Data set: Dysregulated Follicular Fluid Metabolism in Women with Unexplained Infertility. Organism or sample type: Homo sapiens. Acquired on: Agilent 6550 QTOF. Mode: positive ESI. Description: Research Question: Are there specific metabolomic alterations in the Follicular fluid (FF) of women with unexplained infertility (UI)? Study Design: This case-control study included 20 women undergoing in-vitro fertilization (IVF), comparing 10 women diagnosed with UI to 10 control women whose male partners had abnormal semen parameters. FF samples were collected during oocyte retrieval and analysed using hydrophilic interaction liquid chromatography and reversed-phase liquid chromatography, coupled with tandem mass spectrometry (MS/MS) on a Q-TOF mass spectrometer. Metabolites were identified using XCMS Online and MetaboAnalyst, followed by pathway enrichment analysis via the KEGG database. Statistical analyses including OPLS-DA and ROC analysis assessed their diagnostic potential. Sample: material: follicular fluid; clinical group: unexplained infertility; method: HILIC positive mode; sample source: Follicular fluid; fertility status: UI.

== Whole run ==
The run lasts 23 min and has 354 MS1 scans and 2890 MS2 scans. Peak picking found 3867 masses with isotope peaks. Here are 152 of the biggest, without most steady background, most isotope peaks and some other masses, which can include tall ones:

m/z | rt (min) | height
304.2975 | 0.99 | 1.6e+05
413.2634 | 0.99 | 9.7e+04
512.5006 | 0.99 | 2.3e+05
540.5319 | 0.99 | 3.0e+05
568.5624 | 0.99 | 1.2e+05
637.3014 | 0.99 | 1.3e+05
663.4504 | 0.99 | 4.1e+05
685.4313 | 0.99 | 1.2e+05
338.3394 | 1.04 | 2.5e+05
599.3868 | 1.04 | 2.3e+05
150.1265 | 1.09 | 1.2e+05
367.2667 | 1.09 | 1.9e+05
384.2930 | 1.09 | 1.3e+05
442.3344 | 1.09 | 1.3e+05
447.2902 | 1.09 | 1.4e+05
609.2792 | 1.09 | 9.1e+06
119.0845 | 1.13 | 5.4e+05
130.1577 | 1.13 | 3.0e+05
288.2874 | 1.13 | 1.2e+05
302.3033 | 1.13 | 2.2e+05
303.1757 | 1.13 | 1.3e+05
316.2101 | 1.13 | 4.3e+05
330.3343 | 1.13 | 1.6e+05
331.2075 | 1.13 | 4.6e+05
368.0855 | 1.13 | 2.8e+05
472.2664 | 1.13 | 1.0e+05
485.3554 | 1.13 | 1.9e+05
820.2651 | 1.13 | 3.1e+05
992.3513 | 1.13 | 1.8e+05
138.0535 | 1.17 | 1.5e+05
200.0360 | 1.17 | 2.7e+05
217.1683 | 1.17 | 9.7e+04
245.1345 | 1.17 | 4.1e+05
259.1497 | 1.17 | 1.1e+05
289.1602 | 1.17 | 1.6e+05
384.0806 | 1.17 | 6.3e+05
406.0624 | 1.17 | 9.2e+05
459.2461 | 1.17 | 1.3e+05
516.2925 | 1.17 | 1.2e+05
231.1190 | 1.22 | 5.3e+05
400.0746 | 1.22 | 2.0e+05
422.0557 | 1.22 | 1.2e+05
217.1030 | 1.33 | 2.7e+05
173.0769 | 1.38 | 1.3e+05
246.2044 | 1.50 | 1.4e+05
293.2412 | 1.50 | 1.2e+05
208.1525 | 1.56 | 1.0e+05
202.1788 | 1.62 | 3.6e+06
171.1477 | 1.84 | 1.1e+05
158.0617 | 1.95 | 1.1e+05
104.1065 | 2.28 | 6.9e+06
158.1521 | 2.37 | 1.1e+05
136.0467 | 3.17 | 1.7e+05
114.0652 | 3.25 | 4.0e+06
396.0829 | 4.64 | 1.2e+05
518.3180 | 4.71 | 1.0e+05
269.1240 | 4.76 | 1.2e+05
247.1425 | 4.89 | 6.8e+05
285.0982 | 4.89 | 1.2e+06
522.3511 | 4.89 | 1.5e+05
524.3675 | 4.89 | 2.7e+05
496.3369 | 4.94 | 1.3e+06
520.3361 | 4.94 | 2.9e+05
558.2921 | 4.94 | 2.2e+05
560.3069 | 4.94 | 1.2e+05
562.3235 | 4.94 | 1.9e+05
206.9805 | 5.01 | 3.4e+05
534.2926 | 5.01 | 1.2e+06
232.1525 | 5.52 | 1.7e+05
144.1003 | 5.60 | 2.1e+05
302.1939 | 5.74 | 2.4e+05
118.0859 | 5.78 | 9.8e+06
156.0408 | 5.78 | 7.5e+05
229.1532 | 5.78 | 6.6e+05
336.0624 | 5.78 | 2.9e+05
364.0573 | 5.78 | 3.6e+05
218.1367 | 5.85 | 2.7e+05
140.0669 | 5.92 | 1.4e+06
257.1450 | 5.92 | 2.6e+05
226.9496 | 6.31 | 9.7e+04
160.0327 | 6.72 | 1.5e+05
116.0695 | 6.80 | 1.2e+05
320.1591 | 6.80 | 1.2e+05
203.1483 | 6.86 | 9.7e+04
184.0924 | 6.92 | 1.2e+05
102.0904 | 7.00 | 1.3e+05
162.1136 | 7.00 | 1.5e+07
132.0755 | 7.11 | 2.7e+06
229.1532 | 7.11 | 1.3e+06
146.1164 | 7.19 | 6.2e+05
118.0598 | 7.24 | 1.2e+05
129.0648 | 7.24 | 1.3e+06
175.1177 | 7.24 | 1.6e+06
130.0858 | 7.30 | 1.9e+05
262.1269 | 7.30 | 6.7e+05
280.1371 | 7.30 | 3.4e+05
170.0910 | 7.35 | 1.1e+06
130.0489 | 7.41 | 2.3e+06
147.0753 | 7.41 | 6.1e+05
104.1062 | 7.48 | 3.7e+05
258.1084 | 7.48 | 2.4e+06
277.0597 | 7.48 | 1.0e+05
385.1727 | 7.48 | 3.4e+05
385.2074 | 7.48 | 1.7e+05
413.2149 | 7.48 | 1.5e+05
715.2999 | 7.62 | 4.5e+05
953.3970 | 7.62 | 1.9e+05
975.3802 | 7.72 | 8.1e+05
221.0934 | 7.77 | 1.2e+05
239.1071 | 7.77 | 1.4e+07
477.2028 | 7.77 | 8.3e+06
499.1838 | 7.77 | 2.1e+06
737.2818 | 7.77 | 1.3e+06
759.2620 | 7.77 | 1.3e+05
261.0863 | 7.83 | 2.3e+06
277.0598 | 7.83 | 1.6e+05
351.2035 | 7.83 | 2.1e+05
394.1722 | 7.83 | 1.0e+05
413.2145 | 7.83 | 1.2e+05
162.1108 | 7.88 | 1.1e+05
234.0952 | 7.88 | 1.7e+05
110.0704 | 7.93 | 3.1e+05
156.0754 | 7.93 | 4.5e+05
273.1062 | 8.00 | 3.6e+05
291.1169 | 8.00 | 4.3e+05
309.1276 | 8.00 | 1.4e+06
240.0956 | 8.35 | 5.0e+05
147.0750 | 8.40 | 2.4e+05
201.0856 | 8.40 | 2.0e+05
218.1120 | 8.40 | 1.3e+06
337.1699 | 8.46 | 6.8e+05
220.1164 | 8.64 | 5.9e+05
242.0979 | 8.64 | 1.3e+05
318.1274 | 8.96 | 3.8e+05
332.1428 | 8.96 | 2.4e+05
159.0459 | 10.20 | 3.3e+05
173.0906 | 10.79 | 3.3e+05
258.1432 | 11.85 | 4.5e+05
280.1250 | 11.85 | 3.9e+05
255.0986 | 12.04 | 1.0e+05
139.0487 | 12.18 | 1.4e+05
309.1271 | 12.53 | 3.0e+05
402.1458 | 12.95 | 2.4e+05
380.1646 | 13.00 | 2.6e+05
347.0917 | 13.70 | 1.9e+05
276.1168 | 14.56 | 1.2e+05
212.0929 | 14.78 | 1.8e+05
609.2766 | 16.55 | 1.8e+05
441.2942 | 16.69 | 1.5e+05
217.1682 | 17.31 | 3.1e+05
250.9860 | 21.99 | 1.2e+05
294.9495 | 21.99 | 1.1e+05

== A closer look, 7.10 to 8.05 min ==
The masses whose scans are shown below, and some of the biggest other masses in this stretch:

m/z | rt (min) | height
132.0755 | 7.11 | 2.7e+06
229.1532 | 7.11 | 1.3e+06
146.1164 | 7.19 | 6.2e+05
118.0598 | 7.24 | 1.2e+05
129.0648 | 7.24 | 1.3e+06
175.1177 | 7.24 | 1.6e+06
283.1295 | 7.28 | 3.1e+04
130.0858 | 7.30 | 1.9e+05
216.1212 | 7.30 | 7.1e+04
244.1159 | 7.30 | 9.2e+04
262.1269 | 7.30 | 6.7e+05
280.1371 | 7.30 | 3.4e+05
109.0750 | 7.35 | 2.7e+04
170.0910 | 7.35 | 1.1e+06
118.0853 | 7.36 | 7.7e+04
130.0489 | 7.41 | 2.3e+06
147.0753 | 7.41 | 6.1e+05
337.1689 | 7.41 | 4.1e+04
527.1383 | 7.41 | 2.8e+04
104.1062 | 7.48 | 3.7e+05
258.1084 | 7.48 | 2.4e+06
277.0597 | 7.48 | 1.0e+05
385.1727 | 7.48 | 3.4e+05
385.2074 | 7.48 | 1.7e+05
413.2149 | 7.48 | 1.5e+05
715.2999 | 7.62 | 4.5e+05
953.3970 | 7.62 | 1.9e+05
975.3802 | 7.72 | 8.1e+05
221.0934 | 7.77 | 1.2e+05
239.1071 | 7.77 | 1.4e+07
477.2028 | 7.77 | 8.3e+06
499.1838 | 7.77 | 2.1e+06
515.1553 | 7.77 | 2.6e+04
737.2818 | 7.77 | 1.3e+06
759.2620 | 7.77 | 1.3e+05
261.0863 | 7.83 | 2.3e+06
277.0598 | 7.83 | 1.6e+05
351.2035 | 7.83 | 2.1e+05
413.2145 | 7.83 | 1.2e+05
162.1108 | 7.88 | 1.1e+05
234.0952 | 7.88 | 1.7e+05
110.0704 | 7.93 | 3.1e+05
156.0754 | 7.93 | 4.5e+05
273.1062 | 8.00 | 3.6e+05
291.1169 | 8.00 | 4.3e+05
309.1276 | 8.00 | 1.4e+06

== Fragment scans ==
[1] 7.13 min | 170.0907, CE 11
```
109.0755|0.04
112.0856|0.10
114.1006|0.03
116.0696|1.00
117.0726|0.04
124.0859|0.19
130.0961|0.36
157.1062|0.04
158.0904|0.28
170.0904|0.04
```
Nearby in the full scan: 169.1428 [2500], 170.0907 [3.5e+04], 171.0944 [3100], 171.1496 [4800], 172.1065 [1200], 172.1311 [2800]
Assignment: Likely formula C7H11N3O2 ([M+H]+, ion C7H12N3O2+). A better scan would help confirm this. Estimated probability 0.90.
Ranked candidates: 1-Methyl-L-histidine, Cn1cnc(CC(N)C(=O)O)c1 as [M+H]+ (0.07) | 3-methylhistidine, C[n+]1c[nH]cc1CC(N)C(=O)O as [M+H]+ (0.04) | not listed (0.89)
Assigned peaks: 170.0904 precursor | 124.0859 C6H10N3+ (loss of CH2O2) | 116.0696 C5H10NO2+ (loss of C2H2N2) | 112.0856 C5H10N3+ (loss of C2H2O2)

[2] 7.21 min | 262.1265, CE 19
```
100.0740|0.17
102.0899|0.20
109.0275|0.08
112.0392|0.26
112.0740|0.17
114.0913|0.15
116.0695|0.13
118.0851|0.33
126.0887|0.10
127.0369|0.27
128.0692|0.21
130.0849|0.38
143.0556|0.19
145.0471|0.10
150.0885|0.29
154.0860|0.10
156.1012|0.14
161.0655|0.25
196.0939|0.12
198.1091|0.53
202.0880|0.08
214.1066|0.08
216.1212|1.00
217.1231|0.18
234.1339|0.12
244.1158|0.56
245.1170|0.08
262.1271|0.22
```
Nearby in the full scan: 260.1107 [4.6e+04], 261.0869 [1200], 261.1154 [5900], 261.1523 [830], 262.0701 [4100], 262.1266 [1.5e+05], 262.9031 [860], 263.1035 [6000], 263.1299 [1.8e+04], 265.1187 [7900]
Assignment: Composition C11H20NO6+; not identified further. Estimated probability 0.99.
Ranked candidates for C11H21NO7 [M+H-H2O]+: CC(C)C(NCC(=O)C(O)C(O)C(O)CO)C(=O)O (0.14) | N-(1-deoxy-fructopyranos-1-yl)-valine betaine, CC(C)C(NCC1(O)OCC(O)C(O)C1O)C(=O)O (0.08) | N-(1-Deoxy-1-fructosyl)valine, CC(C)C(NCC1(O)OC(CO)C(O)C1O)C(=O)O (0.07) | not listed (0.71)
Assigned peaks: 262.1271 precursor | 244.1158 C11H18NO5+ (loss of H2O) | 216.1212 C10H18NO4+ (loss of CH2O2) | 214.1066 C10H16NO4+ (loss of CH4O2) | 156.1012 C8H14NO2+ | 154.0860 C8H12NO2+ | 130.0849 C6H12NO2+ | 128.0692 C6H10NO2+ | 118.0851 C5H12NO2+ | 116.0695 C5H10NO2+ | 114.0913 C6H12NO+ | 112.0740 C6H10NO+ | 112.0392 C5H6NO2+ | 109.0275 C6H5O2+ | 102.0899 C5H12NO+ | 100.0740 C5H10NO+

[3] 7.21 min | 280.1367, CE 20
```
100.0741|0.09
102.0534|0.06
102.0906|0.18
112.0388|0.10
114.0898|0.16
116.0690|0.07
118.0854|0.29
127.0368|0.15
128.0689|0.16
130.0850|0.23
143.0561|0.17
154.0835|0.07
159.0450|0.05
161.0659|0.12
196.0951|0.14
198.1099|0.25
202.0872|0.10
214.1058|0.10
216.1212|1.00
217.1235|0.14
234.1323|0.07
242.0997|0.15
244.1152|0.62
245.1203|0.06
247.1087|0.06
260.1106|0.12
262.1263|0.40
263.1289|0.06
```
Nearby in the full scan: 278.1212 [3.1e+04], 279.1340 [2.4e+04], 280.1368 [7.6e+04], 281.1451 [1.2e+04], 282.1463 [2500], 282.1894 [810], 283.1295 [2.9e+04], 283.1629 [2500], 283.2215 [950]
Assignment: Likely formula C11H21NO7 ([M+H]+, ion C11H22NO7+). Estimated probability 0.97.
Ranked candidates for C11H21NO7 [M+H]+: N-(1-Deoxy-1-fructosyl)valine, CC(C)C(NCC1(O)OC(CO)C(O)C1O)C(=O)O (0.07) | N-(1-deoxy-fructopyranos-1-yl)-valine betaine, CC(C)C(NCC1(O)OCC(O)C(O)C1O)C(=O)O (0.07) | CC(C)C(NCC(=O)C(O)C(O)C(O)CO)C(=O)O (0.07) | not listed (0.79)
Assigned peaks: 262.1263 C11H20NO6+ (loss of H2O) | 244.1152 C11H18NO5+ (loss of 2 H2O) | 234.1323 C10H20NO5+ (loss of CH2O2) | 216.1212 C10H18NO4+ (loss of CH2O2 + H2O) | 214.1058 C10H16NO4+ | 198.1099 C10H16NO3+ | 196.0951 C10H14NO3+ | 130.0850 C6H12NO2+ | 128.0689 C6H10NO2+ | 118.0854 C5H12NO2+ | 116.0690 C5H10NO2+ | 114.0898 C6H12NO+ | 112.0388 C5H6NO2+ | 102.0906 C5H12NO+ | 102.0534 C4H8NO2+ | 100.0741 C5H10NO+

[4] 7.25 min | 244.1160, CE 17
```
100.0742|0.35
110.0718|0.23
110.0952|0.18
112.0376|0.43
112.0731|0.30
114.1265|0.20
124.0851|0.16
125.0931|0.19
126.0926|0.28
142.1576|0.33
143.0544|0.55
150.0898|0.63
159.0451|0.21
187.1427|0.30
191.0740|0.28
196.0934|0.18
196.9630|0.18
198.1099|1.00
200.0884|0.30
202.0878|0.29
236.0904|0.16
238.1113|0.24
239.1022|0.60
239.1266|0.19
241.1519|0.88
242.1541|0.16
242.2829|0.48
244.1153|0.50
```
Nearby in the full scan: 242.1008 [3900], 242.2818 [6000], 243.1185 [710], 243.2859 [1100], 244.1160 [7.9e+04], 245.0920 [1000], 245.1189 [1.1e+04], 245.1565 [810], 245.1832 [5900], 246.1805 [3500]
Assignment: Elutes with scan 3, whose fragments include this mass, so it may be a piece formed before the scan. Without that clue: Composition C11H18NO5+; not identified further. This ion alone may not settle the call. Some main peaks are unassigned, so the spectrum may be mixed.

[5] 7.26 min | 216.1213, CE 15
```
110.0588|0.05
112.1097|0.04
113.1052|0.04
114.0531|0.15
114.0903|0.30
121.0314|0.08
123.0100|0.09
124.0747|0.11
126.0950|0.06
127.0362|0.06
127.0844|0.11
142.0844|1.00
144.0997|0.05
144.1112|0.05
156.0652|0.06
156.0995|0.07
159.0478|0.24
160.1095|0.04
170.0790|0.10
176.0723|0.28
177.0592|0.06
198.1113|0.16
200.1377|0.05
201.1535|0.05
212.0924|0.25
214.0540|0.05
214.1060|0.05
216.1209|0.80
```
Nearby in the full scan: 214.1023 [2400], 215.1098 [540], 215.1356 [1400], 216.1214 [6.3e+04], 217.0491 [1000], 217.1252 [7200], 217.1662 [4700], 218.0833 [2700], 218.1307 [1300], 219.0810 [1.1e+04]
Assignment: Comes out with scan 3, whose fragments include this mass, so it may be a piece broken off in the ion source. From this scan alone: Best ion formula, uncertain: C10H18NO4+. Estimated probability 0.87.
Assigned peaks: 216.1209 precursor | 198.1113 C10H16NO3+ (loss of H2O) | 170.0790 C8H12NO3+ (loss of C2H6O) | 156.0652 C7H10NO3+ (loss of C3H8O) | 144.0997 C7H14NO2+ (loss of C3H4O2) | 142.0844 C7H12NO2+ (loss of C3H6O2) | 124.0747 C7H10NO+ (loss of C3H8O3) | 114.0903 C6H12NO+ | 114.0531 C5H8NO2+ | 110.0588 C6H8NO+

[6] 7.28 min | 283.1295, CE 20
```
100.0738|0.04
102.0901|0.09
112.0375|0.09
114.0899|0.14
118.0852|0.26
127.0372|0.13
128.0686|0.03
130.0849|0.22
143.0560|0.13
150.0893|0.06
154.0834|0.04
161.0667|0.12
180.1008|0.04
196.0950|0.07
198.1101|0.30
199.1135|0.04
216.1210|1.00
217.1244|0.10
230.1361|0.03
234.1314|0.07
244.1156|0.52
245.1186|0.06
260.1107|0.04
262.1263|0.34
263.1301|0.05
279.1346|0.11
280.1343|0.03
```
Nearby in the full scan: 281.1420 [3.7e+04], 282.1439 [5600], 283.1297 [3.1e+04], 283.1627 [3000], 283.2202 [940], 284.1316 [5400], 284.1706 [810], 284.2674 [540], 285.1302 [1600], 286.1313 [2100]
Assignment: Likely formula C10H22N2O5S ([M+H]+, ion C10H23N2O5S+). A better scan would help confirm this. Estimated probability 0.72.
Assigned peaks: 234.1314 C10H20NO5+ (loss of H3NS) | 216.1210 C10H18NO4+ | 198.1101 C10H16NO3+ | 196.0950 C10H14NO3+ | 150.0893 C9H12NO+ | 130.0849 C6H12NO2+ | 127.0372 C6H7O3+ | 118.0852 C5H12NO2+ | 114.0899 C6H12NO+ | 112.0375 C5H6NO2+ | 102.0901 C5H12NO+

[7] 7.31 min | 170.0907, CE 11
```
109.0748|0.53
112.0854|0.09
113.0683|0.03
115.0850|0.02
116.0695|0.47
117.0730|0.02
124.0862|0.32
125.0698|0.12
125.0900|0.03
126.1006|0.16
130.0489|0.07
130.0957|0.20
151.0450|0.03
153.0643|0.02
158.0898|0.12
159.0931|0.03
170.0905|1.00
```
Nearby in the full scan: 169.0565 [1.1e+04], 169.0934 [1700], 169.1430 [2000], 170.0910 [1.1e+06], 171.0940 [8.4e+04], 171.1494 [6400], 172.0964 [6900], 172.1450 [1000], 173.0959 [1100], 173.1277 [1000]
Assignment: Composition C7H12N3O2+; not identified further. Estimated probability 1.00.
Assigned peaks: 170.0905 precursor | 126.1006 C6H12N3+ (loss of CO2) | 125.0698 C6H9N2O+ (loss of CH3NO) | 124.0862 C6H10N3+ (loss of CH2O2) | 116.0695 C5H10NO2+ (loss of C2H2N2) | 112.0854 C5H10N3+ (loss of C2H2O2) | 109.0748 C6H9N2+ (loss of CH3NO2)

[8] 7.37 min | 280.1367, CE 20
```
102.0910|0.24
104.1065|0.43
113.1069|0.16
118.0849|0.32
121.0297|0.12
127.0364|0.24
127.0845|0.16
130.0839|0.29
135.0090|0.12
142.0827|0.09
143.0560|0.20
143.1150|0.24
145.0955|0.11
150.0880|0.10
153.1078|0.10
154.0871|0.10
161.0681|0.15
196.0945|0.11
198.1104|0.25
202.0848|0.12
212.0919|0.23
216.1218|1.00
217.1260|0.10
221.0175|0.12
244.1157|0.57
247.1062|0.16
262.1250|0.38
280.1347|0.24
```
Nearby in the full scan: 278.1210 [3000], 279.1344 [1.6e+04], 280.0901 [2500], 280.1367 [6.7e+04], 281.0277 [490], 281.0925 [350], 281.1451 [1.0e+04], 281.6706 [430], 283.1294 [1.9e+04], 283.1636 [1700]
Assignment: Composition C11H22NO7+; not identified further. Estimated probability 0.95.
Ranked candidates for C11H21NO7 [M+H]+: CC(C)C(NCC(=O)C(O)C(O)C(O)CO)C(=O)O (0.10) | N-(1-Deoxy-1-fructosyl)valine, CC(C)C(NCC1(O)OC(CO)C(O)C1O)C(=O)O (0.09) | N-(1-deoxy-fructopyranos-1-yl)-valine betaine, CC(C)C(NCC1(O)OCC(O)C(O)C1O)C(=O)O (0.09) | not listed (0.72)
Assigned peaks: 280.1347 precursor | 262.1250 C11H20NO6+ (loss of H2O) | 244.1157 C11H18NO5+ (loss of 2 H2O) | 216.1218 C10H18NO4+ (loss of CH2O2 + H2O) | 198.1104 C10H16NO3+ | 196.0945 C10H14NO3+ | 118.0849 C5H12NO2+ | 104.1065 C5H14NO+ | 102.0910 C5H12NO+

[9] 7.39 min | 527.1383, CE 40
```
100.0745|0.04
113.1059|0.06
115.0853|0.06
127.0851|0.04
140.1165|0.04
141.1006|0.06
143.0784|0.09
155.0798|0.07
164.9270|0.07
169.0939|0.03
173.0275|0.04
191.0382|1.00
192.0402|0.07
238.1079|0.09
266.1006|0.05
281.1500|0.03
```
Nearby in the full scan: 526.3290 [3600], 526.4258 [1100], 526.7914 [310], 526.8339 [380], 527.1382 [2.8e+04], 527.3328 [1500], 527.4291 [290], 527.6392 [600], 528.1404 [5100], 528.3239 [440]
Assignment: By mass alone: 115.0853 C5H11N2O+, 113.1059 C6H13N2+. No formula scored well. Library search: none.

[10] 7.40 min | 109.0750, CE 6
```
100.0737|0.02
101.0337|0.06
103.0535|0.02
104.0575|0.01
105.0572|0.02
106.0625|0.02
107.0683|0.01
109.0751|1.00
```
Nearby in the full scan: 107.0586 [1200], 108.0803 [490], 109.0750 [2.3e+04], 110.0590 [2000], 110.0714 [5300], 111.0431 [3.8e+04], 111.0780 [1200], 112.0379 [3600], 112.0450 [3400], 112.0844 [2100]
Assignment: Comes out with scan 7, whose fragments include this mass, so it may be a piece formed before the scan. Without that clue: Best ion formula, uncertain: C6H9N2+. May be an in-source fragment.

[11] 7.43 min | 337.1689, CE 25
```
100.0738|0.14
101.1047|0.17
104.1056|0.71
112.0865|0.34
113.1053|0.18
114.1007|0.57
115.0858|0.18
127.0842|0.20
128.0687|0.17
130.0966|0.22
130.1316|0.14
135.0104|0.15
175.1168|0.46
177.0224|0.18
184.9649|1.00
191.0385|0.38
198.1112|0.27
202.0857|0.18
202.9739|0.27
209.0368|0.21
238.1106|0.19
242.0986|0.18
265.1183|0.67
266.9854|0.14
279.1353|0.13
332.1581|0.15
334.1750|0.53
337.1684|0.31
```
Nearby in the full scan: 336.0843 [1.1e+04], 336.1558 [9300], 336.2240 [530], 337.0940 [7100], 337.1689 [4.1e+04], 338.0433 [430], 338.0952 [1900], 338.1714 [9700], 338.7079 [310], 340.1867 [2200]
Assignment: Neutral losses: C6H10O5 to 175.1168. By mass alone: 115.0858 C5H11N2O+, 114.1007 C5H12N3+, 104.1056 C5H14NO+. Possible markers: 104.1056 (choline). No formula scored well. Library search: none.

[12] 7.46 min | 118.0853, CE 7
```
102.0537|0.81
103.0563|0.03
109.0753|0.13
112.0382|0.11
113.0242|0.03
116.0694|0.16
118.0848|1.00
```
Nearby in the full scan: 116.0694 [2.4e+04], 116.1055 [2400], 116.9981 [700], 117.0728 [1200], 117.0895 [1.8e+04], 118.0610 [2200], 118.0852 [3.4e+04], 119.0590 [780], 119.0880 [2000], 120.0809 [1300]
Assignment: Composition C5H12NO2+; not identified further. Estimated probability 1.00.
Assigned peaks: 118.0848 precursor | 102.0537 C4H8NO2+ (loss of CH4)

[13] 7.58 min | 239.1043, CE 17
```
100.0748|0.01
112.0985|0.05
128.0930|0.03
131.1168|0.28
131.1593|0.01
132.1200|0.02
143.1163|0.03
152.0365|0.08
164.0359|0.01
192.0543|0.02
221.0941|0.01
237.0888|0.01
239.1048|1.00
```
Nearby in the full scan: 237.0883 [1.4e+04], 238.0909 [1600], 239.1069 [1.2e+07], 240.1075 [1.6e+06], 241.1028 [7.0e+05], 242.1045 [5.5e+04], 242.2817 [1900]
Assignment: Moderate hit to 4-(2-Hydroxyethyl)-1-piperazineethanesulfonic acid, O=S(=O)([O-])CCN1CC[NH+](CCO)CC1; C8H18N2O4S as [M+H]+. The formula is firmer than the structure.
Assigned peaks: 239.1048 precursor | 221.0941 C8H17N2O3S+ (loss of H2O) | 164.0359 C5H10NO3S+ (loss of C3H9NO) | 152.0365 C4H10NO3S+ (loss of C4H9NO) | 143.1163 C7H15N2O+ (loss of CH4O3S) | 131.1168 C6H15N2O+ | 100.0748 C5H10NO+

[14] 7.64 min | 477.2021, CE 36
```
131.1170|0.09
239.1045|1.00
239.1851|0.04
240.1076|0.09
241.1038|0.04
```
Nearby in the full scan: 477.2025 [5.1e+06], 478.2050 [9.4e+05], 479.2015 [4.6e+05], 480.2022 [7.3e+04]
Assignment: Composition C16H37N4O8S2+; not identified further. Estimated probability 0.96.
Assigned peaks: 239.1851 C12H23N4O+ | 131.1170 C6H15N2O+

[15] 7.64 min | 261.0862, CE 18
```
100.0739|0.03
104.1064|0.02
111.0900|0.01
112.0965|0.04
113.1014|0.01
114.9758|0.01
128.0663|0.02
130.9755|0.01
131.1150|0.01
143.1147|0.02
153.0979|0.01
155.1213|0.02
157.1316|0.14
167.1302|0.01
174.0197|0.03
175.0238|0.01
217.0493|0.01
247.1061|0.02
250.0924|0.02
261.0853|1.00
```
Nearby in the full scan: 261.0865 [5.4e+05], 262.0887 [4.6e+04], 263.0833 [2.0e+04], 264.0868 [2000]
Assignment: [M+Na]+ of C8H18N2O4S, probably 4-(2-Hydroxyethyl)-1-piperazineethanesulfonic acid, O=S(=O)(O)CCN1CCN(CCO)CC1. Estimated probability 0.84. Likely class: Diazinanes.
Ranked candidates for C8H18N2O4S [M+Na]+: 4-(2-Hydroxyethyl)-1-piperazineethanesulfonic acid, O=S(=O)(O)CCN1CCN(CCO)CC1 (0.84) | not listed (0.16)
Assigned peaks: 261.0853 precursor | 217.0493 C7H14NaO4S+ (loss of CH4N2) | 174.0197 C6H8NO3S+ | 157.1316 C8H17N2O+ | 153.0979 C6H14N2NaO+ | 130.9755 C2H4NaO3S+ | 128.0663 C4H11NNaO2+ | 111.0900 C6H11N2+ | 104.1064 C5H14NO+ | 100.0739 C5H10NO+

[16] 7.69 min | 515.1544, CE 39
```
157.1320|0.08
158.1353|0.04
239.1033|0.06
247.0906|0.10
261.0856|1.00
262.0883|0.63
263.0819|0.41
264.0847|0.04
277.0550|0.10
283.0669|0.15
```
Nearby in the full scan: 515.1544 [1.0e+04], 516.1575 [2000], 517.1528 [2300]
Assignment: Appears at about the same time as scan 15, and together they fit one molecule, C8H18N2O4S, as [M+Na]+ there and [2M+K]+ here. The ion is then C16H36KN4O8S2+.
Assigned peaks: 262.0883 C14H16NO2S+ | 157.1320 C8H17N2O+

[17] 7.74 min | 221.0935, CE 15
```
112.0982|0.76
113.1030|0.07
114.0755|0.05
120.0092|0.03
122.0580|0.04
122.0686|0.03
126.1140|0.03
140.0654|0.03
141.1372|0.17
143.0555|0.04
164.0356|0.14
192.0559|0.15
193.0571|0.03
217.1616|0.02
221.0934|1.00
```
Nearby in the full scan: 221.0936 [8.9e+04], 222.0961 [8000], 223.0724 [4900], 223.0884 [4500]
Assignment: Composition C8H17N2O3S+; not identified further. This ion alone may not settle the call. Estimated probability 0.95.
Assigned peaks: 221.0934 precursor | 164.0356 C5H10NO3S+ (loss of C3H7N) | 141.1372 C8H17N2+ (loss of SO3)

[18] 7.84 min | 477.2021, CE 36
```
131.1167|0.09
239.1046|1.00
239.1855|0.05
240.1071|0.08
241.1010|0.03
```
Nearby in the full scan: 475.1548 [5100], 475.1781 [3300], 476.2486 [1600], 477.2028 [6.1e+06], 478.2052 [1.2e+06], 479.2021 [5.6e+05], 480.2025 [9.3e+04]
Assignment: This mass peaks at the same time as that of scan 15, and the two masses fit one molecule, C8H18N2O4S, as [M+Na]+ there and [2M+H]+ here. So this ion is probably C16H37N4O8S2+.
Assigned peaks: 239.1855 C12H23N4O+ | 131.1167 C6H15N2O+

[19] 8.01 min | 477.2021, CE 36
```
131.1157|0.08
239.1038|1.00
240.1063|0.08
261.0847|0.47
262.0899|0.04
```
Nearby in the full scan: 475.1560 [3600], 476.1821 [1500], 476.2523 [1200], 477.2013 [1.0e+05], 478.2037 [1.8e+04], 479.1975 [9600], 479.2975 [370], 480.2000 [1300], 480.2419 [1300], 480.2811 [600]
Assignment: This mass peaks at the same time as that of scan 15, and the two masses fit one molecule, C8H18N2O4S, as [M+Na]+ there and [2M+H]+ here. That would make the ion C16H37N4O8S2+.

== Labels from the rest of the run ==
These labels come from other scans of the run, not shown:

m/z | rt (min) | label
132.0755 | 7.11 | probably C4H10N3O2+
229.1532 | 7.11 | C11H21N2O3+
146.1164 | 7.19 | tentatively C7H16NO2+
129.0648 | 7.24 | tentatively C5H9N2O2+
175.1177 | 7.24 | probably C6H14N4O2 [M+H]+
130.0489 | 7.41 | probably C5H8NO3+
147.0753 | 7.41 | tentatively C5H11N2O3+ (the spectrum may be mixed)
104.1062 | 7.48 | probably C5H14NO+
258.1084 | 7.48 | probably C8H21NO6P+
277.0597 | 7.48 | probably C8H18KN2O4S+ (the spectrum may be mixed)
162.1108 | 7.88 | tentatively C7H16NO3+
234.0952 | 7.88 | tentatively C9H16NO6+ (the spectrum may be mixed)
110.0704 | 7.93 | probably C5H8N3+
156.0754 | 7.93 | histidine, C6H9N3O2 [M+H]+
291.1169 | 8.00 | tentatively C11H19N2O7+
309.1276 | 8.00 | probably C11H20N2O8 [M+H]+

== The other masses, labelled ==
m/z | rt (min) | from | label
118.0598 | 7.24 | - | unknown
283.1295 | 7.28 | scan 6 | probably C10H22N2O5S [M+H]+
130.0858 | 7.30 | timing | probably an in-source fragment of the molecule that gives 280.1371 (C11H21NO7)
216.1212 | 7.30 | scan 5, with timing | C10H18NO4+, probably an in-source fragment of the molecule that gives 280.1371 (C11H21NO7)
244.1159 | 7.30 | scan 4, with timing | C11H18NO5+, probably an in-source fragment of the molecule that gives 280.1371 (C11H21NO7)
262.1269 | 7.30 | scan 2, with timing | probably [M+H-H2O]+ of the molecule that gives 280.1371 (C11H21NO7)
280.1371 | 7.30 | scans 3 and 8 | probably C11H21NO7 [M+H]+
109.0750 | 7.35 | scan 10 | tentatively C6H9N2+
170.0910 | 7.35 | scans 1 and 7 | probably C7H11N3O2 [M+H]+
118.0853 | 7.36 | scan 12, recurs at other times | C5H12NO2+ (perhaps background, or a peak's tail)
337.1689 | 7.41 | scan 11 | unknown
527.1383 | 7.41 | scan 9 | unknown
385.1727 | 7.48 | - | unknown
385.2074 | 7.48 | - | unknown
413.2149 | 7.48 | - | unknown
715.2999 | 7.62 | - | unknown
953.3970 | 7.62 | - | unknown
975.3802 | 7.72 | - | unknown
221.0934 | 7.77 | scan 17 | probably C8H17N2O3S+
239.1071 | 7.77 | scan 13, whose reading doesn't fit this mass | unknown
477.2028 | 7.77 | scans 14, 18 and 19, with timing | probably [2M+H]+ of the molecule that gives 261.0863 (C8H18N2O4S), usually a lab contaminant
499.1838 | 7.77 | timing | probably [2M+Na]+ of the molecule that gives 261.0863 (C8H18N2O4S), usually a lab contaminant
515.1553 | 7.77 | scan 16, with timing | probably [2M+K]+ of the molecule that gives 261.0863 (C8H18N2O4S), usually a lab contaminant
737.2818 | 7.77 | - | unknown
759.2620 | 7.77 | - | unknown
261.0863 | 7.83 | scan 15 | likely 4-(2-Hydroxyethyl)-1-piperazineethanesulfonic acid, C8H18N2O4S [M+Na]+, usually a lab contaminant
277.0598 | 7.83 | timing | probably [M+K]+ of the molecule that gives 261.0863 (C8H18N2O4S), usually a lab contaminant
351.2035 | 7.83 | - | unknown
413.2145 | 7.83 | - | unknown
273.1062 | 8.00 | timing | probably [M+H-2H2O]+ of the molecule that gives 309.1276 (C11H20N2O8)

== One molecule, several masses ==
- At 7.30 min, 5 masses probably come from one molecule, C11H21NO7: 280.1371 [M+H]+, 262.1269 [M+H-H2O]+, 130.0858 fragment, 216.1212 fragment and 244.1159 fragment.
- At 7.83 min, 5 masses probably come from one molecule, likely 4-(2-Hydroxyethyl)-1-piperazineethanesulfonic acid (C8H18N2O4S), usually a lab contaminant: 261.0863 [M+Na]+, 277.0598 [M+K]+, 477.2028 [2M+H]+, 499.1838 [2M+Na]+ and 515.1553 [2M+K]+.
- At 8.00 min, 2 masses probably come from one molecule, C11H20N2O8: 309.1276 [M+H]+ and 273.1062 [M+H-2H2O]+.